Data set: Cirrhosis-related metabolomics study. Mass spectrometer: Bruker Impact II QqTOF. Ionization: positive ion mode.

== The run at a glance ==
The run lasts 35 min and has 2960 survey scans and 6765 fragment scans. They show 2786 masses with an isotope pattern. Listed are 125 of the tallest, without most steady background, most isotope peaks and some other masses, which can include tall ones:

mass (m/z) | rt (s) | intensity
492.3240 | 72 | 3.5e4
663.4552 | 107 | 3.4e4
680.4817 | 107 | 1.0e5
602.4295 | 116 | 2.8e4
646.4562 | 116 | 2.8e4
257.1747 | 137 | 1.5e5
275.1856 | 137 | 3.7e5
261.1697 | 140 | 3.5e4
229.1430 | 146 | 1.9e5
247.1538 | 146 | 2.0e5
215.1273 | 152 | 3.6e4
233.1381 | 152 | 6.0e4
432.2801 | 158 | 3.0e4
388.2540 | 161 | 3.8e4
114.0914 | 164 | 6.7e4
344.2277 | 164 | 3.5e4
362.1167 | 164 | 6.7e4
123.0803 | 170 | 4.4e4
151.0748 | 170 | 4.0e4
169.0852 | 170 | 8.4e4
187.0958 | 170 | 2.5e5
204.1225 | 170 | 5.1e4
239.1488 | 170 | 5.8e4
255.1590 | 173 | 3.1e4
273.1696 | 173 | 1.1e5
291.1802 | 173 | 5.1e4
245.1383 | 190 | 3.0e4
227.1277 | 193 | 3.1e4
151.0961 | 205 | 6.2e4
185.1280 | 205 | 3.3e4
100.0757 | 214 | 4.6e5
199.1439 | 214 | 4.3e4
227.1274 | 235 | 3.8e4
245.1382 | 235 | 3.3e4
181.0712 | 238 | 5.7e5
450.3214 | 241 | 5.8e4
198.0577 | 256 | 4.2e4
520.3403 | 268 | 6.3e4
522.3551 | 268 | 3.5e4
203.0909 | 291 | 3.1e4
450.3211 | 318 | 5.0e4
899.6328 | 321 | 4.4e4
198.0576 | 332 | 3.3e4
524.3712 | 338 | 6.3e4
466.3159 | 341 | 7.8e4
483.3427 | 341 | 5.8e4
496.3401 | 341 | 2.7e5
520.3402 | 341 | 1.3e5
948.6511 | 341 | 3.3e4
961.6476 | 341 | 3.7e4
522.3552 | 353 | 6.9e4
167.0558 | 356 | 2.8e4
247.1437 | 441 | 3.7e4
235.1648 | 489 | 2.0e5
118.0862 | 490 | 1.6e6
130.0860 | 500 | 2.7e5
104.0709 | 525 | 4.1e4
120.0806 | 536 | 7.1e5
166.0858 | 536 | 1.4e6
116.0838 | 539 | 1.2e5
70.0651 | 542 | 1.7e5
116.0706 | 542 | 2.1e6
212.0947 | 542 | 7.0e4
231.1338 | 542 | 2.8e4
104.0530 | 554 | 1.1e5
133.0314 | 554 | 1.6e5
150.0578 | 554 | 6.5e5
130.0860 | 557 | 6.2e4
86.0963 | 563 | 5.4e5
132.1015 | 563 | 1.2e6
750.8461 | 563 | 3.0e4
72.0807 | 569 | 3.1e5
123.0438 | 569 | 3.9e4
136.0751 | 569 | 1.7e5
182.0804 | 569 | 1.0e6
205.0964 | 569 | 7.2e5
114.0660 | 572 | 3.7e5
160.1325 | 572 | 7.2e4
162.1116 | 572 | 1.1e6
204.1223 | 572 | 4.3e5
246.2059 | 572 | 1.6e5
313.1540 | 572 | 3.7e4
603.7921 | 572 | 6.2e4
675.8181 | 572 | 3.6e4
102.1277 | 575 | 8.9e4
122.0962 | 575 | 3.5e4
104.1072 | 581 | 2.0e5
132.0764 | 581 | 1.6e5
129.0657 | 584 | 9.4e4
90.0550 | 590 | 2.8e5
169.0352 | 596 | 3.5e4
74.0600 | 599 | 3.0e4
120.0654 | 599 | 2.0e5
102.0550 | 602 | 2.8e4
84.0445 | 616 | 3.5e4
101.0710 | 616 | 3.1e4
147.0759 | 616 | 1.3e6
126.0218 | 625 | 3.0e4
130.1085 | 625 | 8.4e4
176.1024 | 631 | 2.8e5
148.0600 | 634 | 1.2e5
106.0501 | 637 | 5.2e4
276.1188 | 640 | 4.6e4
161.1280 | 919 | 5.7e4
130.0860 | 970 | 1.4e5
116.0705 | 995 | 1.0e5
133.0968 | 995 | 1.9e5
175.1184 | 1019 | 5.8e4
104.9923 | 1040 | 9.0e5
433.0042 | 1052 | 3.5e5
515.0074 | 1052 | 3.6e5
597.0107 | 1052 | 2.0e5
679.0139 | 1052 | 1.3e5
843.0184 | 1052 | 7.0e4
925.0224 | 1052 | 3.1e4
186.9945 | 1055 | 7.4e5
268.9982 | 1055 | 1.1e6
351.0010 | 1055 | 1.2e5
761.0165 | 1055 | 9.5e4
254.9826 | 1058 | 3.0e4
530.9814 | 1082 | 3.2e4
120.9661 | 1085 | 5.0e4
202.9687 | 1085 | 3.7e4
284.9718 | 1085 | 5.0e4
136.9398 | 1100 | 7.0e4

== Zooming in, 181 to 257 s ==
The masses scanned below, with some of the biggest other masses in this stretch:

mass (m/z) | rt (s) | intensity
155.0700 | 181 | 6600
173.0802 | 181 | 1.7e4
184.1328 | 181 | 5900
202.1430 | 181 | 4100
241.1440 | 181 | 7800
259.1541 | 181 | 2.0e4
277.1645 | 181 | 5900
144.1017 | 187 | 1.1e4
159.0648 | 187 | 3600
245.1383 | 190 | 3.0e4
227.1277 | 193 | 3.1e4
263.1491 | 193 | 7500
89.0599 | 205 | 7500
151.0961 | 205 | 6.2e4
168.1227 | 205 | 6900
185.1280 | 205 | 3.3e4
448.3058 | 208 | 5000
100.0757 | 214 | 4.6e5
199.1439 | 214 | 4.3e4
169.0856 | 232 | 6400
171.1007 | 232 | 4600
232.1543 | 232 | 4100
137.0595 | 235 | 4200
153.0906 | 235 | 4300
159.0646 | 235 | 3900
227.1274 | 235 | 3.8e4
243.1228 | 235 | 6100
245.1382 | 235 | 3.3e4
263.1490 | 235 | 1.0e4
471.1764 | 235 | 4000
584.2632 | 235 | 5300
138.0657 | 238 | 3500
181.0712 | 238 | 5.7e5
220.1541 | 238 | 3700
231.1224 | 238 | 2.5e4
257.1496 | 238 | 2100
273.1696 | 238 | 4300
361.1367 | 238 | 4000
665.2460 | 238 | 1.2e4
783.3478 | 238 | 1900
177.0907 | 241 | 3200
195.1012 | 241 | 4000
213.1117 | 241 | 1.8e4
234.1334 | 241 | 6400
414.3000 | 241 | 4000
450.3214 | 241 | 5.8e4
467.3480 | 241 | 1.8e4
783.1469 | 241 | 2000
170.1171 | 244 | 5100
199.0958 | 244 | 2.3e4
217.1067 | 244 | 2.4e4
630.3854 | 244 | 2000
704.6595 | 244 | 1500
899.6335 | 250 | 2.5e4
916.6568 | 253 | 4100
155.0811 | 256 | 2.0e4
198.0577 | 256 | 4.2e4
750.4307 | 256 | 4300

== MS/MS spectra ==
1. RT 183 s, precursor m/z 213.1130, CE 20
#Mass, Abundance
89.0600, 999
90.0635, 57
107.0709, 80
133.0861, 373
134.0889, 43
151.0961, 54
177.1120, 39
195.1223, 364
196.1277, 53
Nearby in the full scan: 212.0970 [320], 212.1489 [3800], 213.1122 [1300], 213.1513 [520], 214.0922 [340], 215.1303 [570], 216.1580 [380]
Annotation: Best ion formula, uncertain: C11H17O4+. This ion alone may not settle the call.
Assigned peaks: 133.0861 C6H13O3+ loss of C5H4O | 107.0709 C4H11O3+ | 89.0600 C4H9O2+

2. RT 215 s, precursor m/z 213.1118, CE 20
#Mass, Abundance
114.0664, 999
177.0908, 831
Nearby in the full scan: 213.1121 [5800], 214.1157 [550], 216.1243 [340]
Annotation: Best ion formula, uncertain: C11H17O4+. Possibly formed in the source.
Assigned peaks: 177.0908 C11H13O2+ loss of 2 H2O

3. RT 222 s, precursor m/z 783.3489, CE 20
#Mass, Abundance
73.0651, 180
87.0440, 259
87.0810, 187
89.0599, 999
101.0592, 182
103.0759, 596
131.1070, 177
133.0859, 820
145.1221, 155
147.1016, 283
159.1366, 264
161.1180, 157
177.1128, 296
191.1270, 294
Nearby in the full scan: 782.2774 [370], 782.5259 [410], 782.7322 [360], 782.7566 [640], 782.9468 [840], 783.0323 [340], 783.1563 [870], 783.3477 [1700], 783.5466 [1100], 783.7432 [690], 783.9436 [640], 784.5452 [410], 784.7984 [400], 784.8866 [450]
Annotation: By mass alone: 89.0599 C4H9O2+, 87.0440 C4H7O2+. Commonly read as 89.0599 (polyethylene glycol unit), though other structures fit. The spectrum may be mixed.

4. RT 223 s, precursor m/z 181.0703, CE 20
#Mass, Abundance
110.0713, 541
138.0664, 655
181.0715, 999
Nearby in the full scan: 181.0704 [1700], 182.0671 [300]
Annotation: Ion C7H9N4O2+, likely [M+H]+ of C7H8N4O2; structure open. A better scan would help confirm this.
Assigned peaks: 181.0715 precursor | 138.0664 C6H8N3O+ loss of HNCO | 110.0713 C5H8N3+ loss of C2HNO2
Chance of each structure for C7H8N4O2 [M+H]+: 0.17 Theobromine, Cn1cnc2c1c(=O)[nH]c(=O)n2C | 0.83 none of these

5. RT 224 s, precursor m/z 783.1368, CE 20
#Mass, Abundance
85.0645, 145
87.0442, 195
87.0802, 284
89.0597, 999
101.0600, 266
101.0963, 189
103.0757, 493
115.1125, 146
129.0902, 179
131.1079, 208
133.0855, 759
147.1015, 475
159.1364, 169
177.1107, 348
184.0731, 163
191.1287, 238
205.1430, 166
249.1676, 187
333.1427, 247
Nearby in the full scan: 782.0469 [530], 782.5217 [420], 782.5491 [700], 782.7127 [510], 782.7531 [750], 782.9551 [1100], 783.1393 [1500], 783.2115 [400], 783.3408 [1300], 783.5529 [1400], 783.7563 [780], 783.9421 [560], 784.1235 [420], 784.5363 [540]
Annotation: By mass alone: 89.0597 C4H9O2+, 87.0442 C4H7O2+. Commonly read as 89.0597 (polyethylene glycol unit), though other structures fit. The spectrum may be mixed.

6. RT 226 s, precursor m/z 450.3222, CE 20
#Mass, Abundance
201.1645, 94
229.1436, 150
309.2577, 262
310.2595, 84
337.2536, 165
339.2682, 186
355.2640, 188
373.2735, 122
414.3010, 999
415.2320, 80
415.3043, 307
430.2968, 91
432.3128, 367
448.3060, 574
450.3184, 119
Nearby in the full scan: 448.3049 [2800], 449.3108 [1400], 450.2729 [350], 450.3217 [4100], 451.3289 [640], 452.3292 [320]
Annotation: Ion formula C26H44NO5+; adduct and structure open.
Assigned peaks: 450.3184 precursor | 432.3128 C26H42NO4+ loss of H2O | 414.3010 C26H40NO3+ loss of 2 H2O | 373.2735 C24H37O3+ loss of C2H7NO2 | 355.2640 C24H35O2+ | 339.2682 C24H35O+ | 337.2536 C24H33O+ | 309.2577 C23H33+ | 229.1436 C12H21O4+ | 201.1645 C15H21+

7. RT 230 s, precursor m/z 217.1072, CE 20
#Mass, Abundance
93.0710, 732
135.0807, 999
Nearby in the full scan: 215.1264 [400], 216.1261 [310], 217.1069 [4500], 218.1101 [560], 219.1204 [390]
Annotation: Ion C10H17O5+, likely [M+H]+ of C10H16O5; structure open. A better scan would help confirm this.
Assigned peaks: 135.0807 C9H11O+ | 93.0710 C7H9+

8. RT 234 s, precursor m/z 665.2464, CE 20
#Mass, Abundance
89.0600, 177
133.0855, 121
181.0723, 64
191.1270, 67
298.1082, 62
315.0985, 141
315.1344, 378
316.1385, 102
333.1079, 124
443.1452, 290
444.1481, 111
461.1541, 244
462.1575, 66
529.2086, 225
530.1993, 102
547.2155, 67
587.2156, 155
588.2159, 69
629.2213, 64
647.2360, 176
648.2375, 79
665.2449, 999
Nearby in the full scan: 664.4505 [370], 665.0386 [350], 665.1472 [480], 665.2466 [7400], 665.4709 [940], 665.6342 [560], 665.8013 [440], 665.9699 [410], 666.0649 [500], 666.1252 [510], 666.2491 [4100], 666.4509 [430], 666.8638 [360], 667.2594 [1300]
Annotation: Precursor loses H2O to 647.2360, 2 H2O to 629.2213. By mass alone: 89.0600 C4H9O2+. Commonly read as 89.0600 (polyethylene glycol unit), though other structures fit. Formula candidates: C38H37N2O9+, score 0.14; C33H37N4O11+, score 0.11.

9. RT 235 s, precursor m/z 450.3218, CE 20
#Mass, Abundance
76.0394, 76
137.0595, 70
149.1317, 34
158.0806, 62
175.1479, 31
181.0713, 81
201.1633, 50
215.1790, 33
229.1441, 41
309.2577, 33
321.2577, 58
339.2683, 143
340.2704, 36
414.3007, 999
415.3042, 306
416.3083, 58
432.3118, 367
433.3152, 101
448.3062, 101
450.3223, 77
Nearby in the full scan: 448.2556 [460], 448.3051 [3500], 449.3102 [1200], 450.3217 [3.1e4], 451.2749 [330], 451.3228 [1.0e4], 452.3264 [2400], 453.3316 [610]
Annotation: Level 3: C26H43NO5 | [M+H]+ | Glycoursodeoxycholic acid or isomer | CC(CCC(=O)NCC(=O)O)C1CCC2C3C(O)CC4CC(O)CCC4(C)C3CCC12C Alternative with the same formula: Glycohyodeoxycholic acid (CC(CCC(=O)NCC(=O)O)C1CCC2C3CC(O)C4CC(O)CCC4(C)C3CCC12C).
Assigned peaks: 450.3223 precursor | 432.3118 C26H42NO4+ loss of H2O | 414.3007 C26H40NO3+ loss of 2 H2O | 339.2683 C24H35O+ | 321.2577 C24H33+ | 215.1790 C16H23+ | 201.1633 C15H21+ | 175.1479 C13H19+ | 158.0806 C7H12NO3+

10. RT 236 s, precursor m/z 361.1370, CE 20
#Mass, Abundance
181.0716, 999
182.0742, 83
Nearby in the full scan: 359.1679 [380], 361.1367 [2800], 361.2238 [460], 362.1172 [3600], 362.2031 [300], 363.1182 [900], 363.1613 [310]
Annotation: This mass peaks at the same time as that of scan 4, and together they fit one molecule, C7H8N4O2, as [M+H]+ there and [2M+H]+ here. [2M+H]+ of C7H8N4O2, probably Theobromine, Cn1cnc2c1c(=O)[nH]c(=O)n2C. This ion alone may not settle the call.
Assigned peaks: 181.0716 C7H9N4O2+

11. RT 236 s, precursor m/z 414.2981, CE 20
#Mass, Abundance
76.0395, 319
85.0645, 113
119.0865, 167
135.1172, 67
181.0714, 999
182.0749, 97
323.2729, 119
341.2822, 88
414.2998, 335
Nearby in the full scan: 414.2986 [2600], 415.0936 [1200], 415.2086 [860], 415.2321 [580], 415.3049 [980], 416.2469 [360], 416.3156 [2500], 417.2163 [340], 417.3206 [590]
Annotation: Appears at about the same time as scan 9, and together they fit one molecule, C26H43NO5, as [M+H]+ there and [M+H-2H2O]+ here. The ion is then C26H40NO3+.
Assigned peaks: 414.2998 precursor | 341.2822 C24H37O+ loss of C2H3NO2 | 323.2729 C24H35+ loss of C2H5NO3 | 135.1172 C10H15+ | 119.0865 C9H11+ | 85.0645 C5H9O+ | 76.0395 C2H6NO2+

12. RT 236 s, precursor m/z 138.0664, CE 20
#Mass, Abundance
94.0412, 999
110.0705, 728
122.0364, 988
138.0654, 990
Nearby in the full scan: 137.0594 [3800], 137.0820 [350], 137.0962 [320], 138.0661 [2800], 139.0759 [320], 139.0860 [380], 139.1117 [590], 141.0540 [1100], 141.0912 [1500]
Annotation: This mass peaks at the same time as that of scan 4, which has this ion among its fragments, so it may be a piece formed before the scan. From this scan alone: Best ion formula, uncertain: C6H8N3O+. Possibly formed in the source.
Assigned peaks: 138.0654 precursor | 122.0364 C5H4N3O+ loss of CH4 | 110.0705 C5H8N3+ loss of CO

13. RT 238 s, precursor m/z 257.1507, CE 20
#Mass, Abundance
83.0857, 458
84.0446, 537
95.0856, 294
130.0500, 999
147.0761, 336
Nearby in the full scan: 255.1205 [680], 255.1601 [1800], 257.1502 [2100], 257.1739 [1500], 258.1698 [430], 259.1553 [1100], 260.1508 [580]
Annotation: Ion C12H21N2O4+, likely [M+H]+ of C12H20N2O4; structure open.
Assigned peaks: 147.0761 C5H11N2O3+ | 130.0500 C5H8NO3+ | 95.0856 C7H11+ | 84.0446 C4H6NO+ | 83.0857 C6H11+

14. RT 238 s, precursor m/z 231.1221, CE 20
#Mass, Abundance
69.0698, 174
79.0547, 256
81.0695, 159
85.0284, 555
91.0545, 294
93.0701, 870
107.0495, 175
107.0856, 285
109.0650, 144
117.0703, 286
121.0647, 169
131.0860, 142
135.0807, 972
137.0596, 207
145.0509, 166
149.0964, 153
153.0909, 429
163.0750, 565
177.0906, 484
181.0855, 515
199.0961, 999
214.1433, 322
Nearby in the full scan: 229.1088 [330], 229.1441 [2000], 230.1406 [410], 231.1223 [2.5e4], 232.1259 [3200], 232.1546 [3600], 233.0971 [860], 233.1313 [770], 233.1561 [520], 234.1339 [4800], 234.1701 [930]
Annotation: Ion formula C11H19O5+; adduct and structure open. This ion alone may not settle the call.
Assigned peaks: 199.0961 C10H15O4+ loss of CH4O | 181.0855 C10H13O3+ | 177.0906 C11H13O2+ loss of 3 H2O | 163.0750 C10H11O2+ | 153.0909 C9H13O2+ loss of C2H6O3 | 149.0964 C10H13O+ | 145.0509 C6H9O4+ loss of C5H10O | 137.0596 C8H9O2+ | 135.0807 C9H11O+ | 131.0860 C10H11+ | 121.0647 C8H9O+ | 117.0703 C9H9+ | 109.0650 C7H9O+ | 107.0856 C8H11+ | 107.0495 C7H7O+ | 93.0701 C7H9+ | 91.0545 C7H7+ | 85.0284 C4H5O2+ | 81.0695 C6H9+ | 79.0547 C6H7+ | 69.0698 C5H9+

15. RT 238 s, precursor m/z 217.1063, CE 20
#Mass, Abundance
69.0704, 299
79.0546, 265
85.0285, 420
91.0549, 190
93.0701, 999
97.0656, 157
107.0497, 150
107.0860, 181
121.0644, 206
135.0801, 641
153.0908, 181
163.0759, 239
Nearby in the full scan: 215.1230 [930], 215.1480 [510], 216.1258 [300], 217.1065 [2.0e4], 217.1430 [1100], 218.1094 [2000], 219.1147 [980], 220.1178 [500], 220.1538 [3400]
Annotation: Ion C10H17O5+, likely [M+H]+ of C10H16O5; structure open.
Assigned peaks: 163.0759 C10H11O2+ loss of 3 H2O | 153.0908 C9H13O2+ loss of CH2O2 + H2O | 135.0801 C9H11O+ | 121.0644 C8H9O+ | 107.0860 C8H11+ | 107.0497 C7H7O+ | 97.0656 C6H9O+ | 93.0701 C7H9+ | 91.0549 C7H7+ | 85.0285 C4H5O2+ | 79.0546 C6H7+ | 69.0704 C5H9+

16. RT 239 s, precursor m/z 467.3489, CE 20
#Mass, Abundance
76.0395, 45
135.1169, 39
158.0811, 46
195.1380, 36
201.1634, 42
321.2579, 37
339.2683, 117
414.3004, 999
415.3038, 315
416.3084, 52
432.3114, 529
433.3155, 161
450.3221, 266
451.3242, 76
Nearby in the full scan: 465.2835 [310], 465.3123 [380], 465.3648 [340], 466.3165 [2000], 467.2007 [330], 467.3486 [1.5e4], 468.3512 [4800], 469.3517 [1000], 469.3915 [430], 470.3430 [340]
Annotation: Comes out with scan 9, and the two masses fit one molecule, C26H43NO5, as [M+H]+ there and [M+NH4]+ here. C26H43NO5, [M+NH4]+: Glycoursodeoxycholic acid or an isomer (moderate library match). CC(CCC(=O)NCC(=O)O)C1CCC2C3C(O)CC4CC(O)CCC4(C)C3CCC12C.
Assigned peaks: 450.3221 C26H44NO5+ loss of NH3 | 432.3114 C26H42NO4+ loss of H2O + NH3 | 414.3004 C26H40NO3+ loss of 2 H2O + NH3 | 321.2579 C24H33+ | 201.1634 C15H21+ | 158.0811 C7H12NO3+ | 76.0395 C2H6NO2+

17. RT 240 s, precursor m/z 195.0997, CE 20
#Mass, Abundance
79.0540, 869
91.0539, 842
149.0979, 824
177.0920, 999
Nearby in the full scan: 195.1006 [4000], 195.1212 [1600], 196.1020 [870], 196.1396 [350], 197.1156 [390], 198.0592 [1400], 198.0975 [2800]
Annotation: This mass peaks at the same time as that of scan 1, and the two masses fit one molecule, C11H16O4, as [M+H]+ there and [M+H-H2O]+ here. The ion is then C11H15O3+.
Assigned peaks: 177.0920 C11H13O2+ loss of H2O | 149.0979 C10H13O+ loss of CH2O2 | 91.0539 C7H7+ | 79.0540 C6H7+

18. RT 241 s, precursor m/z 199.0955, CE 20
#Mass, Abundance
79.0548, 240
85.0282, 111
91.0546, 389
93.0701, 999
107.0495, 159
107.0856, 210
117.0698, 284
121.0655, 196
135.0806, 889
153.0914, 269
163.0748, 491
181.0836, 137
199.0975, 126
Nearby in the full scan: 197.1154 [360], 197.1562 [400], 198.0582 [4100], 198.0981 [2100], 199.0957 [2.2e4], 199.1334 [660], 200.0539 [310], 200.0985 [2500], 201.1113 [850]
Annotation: Elutes with scan 14, whose fragments include this mass, so it may be a piece formed before the scan. From this scan alone: Ion formula C10H15O4+; adduct and structure open.
Assigned peaks: 199.0975 precursor | 163.0748 C10H11O2+ loss of 2 H2O | 153.0914 C9H13O2+ loss of CH2O2 | 135.0806 C9H11O+ loss of CH2O2 + H2O | 121.0655 C8H9O+ loss of C2H6O3 | 117.0698 C9H9+ | 107.0856 C8H11+ loss of C2H4O4 | 107.0495 C7H7O+ loss of C3H8O3 | 93.0701 C7H9+ | 91.0546 C7H7+ | 85.0282 C4H5O2+ | 79.0548 C6H7+

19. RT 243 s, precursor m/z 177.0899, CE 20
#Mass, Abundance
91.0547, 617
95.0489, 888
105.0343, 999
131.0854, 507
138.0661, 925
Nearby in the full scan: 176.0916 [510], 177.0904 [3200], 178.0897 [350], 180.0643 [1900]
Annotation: This mass peaks at the same time as that of scan 1, and together they fit one molecule, C11H16O4, as [M+H]+ there and [M+H-2H2O]+ here. That would make the ion C11H13O2+.
Assigned peaks: 131.0854 C10H11+ loss of CH2O2 | 105.0343 C7H5O+ loss of C4H8O | 95.0489 C6H7O+ loss of C5H6O | 91.0547 C7H7+ loss of C4H6O2

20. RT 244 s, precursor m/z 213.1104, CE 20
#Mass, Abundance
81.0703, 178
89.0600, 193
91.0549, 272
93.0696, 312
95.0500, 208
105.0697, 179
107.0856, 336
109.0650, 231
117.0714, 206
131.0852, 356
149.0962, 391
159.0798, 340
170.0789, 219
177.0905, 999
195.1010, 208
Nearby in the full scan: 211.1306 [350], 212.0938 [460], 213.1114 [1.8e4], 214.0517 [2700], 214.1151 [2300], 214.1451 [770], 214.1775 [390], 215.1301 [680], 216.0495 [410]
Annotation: Comes out with scan 14, and the two masses fit one molecule, C11H18O5, as [M+H]+ there and [M+H-H2O]+ here. The ion is then C11H17O4+.
Assigned peaks: 195.1010 C11H15O3+ loss of H2O | 177.0905 C11H13O2+ loss of 2 H2O | 159.0798 C11H11O+ loss of 3 H2O | 149.0962 C10H13O+ loss of CH2O2 + H2O | 131.0852 C10H11+ | 117.0714 C9H9+ | 109.0650 C7H9O+ | 107.0856 C8H11+ | 105.0697 C8H9+ | 95.0500 C6H7O+ | 93.0696 C7H9+ | 91.0549 C7H7+ | 89.0600 C4H9O2+ | 81.0703 C6H9+

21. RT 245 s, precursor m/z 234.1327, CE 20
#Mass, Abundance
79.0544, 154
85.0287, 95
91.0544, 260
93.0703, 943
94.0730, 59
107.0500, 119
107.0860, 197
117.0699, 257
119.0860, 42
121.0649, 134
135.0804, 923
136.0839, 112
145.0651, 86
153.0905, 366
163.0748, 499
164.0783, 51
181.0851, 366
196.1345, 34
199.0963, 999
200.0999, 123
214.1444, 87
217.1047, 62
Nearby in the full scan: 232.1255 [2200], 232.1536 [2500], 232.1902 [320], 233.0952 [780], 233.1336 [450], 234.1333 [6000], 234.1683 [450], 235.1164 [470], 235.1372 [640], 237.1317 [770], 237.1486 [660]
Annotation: This mass peaks at the same time as that of scan 7, and the two masses fit one molecule, C10H16O5, as [M+H]+ there and [M+NH4]+ here. That would make the ion C10H20NO5+.
Assigned peaks: 217.1047 C10H17O5+ loss of NH3 | 199.0963 C10H15O4+ loss of H2O + NH3 | 181.0851 C10H13O3+ loss of 2 H2O + NH3 | 163.0748 C10H11O2+ | 153.0905 C9H13O2+ | 145.0651 C10H9O+ | 135.0804 C9H11O+ | 121.0649 C8H9O+ | 119.0860 C9H11+ | 117.0699 C9H9+ | 107.0860 C8H11+ | 107.0500 C7H7O+ | 93.0703 C7H9+ | 91.0544 C7H7+ | 85.0287 C4H5O2+ | 79.0544 C6H7+

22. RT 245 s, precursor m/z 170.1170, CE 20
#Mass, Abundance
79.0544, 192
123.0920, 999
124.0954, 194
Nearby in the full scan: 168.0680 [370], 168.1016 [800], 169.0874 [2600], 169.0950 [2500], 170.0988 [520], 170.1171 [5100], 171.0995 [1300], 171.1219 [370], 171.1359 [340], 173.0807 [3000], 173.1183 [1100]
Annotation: Ion formula C9H16NO2+; adduct and structure open. A better scan would help confirm this. Much of the strong signal is not assigned to this ion.

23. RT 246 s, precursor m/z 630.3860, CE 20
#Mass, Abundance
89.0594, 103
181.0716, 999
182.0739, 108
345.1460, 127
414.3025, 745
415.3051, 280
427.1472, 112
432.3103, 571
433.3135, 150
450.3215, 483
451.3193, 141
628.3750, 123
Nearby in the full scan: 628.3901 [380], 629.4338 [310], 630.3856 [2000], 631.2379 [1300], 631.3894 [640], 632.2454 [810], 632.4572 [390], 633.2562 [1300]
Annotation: Precursor loses C6H12O6 to 450.3215. By mass alone: 89.0594 C4H9O2+.

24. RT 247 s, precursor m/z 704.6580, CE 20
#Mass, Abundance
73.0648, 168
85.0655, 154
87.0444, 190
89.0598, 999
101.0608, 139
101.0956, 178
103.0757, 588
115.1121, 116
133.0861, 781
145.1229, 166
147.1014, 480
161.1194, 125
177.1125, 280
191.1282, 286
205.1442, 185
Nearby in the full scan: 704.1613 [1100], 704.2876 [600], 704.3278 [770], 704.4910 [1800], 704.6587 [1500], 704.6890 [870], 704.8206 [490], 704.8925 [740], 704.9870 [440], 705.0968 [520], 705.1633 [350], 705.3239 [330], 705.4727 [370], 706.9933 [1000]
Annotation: By mass alone: 89.0598 C4H9O2+, 87.0444 C4H7O2+. Commonly read as 89.0598 (polyethylene glycol unit), though other structures fit. The spectrum may be mixed.

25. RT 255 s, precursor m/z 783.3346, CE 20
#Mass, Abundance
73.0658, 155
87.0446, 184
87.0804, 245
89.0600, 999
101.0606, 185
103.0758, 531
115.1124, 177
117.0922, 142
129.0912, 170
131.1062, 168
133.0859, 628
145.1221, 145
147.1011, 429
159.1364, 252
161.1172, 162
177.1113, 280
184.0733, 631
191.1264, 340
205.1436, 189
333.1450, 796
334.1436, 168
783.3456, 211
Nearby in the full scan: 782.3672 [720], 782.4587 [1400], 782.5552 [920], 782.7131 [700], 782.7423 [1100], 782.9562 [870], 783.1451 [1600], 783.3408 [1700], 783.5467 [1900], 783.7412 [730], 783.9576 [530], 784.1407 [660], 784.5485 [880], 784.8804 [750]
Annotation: By mass alone: 89.0600 C4H9O2+, 87.0446 C4H7O2+. Commonly read as 89.0600 (polyethylene glycol unit), though other structures fit. The spectrum may be mixed.

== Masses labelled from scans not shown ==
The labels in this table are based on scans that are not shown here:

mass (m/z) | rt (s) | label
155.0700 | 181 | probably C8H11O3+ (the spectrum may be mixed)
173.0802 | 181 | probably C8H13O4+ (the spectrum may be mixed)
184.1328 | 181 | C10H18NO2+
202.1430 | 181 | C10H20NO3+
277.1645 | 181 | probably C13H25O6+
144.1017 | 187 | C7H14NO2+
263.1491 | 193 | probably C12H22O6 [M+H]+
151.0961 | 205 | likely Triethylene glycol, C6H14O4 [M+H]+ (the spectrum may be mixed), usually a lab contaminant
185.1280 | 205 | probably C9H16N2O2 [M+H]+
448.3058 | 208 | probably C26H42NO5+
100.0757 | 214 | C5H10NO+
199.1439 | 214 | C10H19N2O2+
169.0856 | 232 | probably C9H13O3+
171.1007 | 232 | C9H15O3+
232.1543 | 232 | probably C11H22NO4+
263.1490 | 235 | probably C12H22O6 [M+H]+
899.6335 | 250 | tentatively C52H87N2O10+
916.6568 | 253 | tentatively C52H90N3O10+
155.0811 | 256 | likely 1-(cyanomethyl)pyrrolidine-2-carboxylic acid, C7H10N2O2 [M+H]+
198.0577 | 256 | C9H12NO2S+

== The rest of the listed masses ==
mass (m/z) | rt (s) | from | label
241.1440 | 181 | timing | probably [M+H-2H2O]+ of the molecule that gives 277.1645 (C13H24O6)
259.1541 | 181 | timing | probably [M+H-H2O]+ of the molecule that gives 277.1645 (C13H24O6)
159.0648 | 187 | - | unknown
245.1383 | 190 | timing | probably [M+H-H2O]+ of the molecule that gives 263.1491 (C12H22O6)
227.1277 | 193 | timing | probably [M+H-2H2O]+ of the molecule that gives 263.1491 (C12H22O6)
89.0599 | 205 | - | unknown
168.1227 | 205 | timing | probably [M+NH4]+ of the molecule that gives 151.0961 (likely Triethylene glycol), usually a lab contaminant
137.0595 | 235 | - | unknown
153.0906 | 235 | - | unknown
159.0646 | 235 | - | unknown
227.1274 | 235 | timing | probably [M+H-2H2O]+ of the molecule that gives 263.1490 (C12H22O6)
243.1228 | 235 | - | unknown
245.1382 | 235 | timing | probably [M+H-H2O]+ of the molecule that gives 263.1490 (C12H22O6)
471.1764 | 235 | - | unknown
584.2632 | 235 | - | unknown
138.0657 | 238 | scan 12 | tentatively C6H8N3O+
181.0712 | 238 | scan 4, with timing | probably [M+H]+ of the molecule that gives 361.1367 (likely Theobromine)
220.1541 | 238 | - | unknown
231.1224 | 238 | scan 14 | probably C11H19O5+
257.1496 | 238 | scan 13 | probably C12H20N2O4 [M+H]+
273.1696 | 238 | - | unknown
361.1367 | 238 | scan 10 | likely Theobromine, C7H8N4O2 [2M+H]+
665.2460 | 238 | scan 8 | unknown
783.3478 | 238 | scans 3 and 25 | unknown
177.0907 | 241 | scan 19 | probably C11H12O2 [M+H]+
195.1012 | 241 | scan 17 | C11H15O3+
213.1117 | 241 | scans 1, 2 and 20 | tentatively C11H17O4+
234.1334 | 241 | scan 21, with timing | probably [M+NH4]+ of the molecule that gives 217.1067 (C10H16O5)
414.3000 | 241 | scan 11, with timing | probably [M+H-2H2O]+ of the molecule that gives 450.3214 (tentatively Glycoursodeoxycholic acid or an isomer)
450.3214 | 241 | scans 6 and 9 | tentatively Glycoursodeoxycholic acid or an isomer, C26H43NO5 [M+H]+
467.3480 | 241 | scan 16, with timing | probably [M+NH4]+ of the molecule that gives 450.3214 (tentatively Glycoursodeoxycholic acid or an isomer)
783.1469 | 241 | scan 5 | unknown
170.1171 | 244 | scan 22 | probably C9H16NO2+ (the spectrum may be mixed)
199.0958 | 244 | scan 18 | C10H15O4+
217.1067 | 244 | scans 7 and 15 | probably C10H16O5 [M+H]+
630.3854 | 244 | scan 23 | unknown
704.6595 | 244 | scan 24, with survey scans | probably an isotope peak of 703.9950
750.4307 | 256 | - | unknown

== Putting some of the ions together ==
- At 181 s, 3 masses probably come from one molecule, C13H24O6: 277.1645 [M+H]+, 259.1541 [M+H-H2O]+ and 241.1440 [M+H-2H2O]+.
- At 193 s, 3 masses probably come from one molecule, C12H22O6: 263.1491 [M+H]+, 245.1383 [M+H-H2O]+ and 227.1277 [M+H-2H2O]+.
- At 205 s, 2 masses probably come from one molecule, likely Triethylene glycol (C6H14O4), usually a lab contaminant: 151.0961 [M+H]+ and 168.1227 [M+NH4]+.
- At 235 s, 3 masses probably come from one molecule, C12H22O6: 263.1490 [M+H]+, 245.1382 [M+H-H2O]+ and 227.1274 [M+H-2H2O]+.
- At 238 s, 2 masses probably come from one molecule, likely Theobromine (C7H8N4O2): 361.1367 [2M+H]+ and 181.0712 [M+H]+.
- At 241 s, 3 masses probably come from one molecule, tentatively Glycoursodeoxycholic acid or an isomer (C26H43NO5): 450.3214 [M+H]+, 467.3480 [M+NH4]+ and 414.3000 [M+H-2H2O]+.
- At 244 s, 2 masses probably come from one molecule, C10H16O5: 217.1067 [M+H]+ and 234.1334 [M+NH4]+.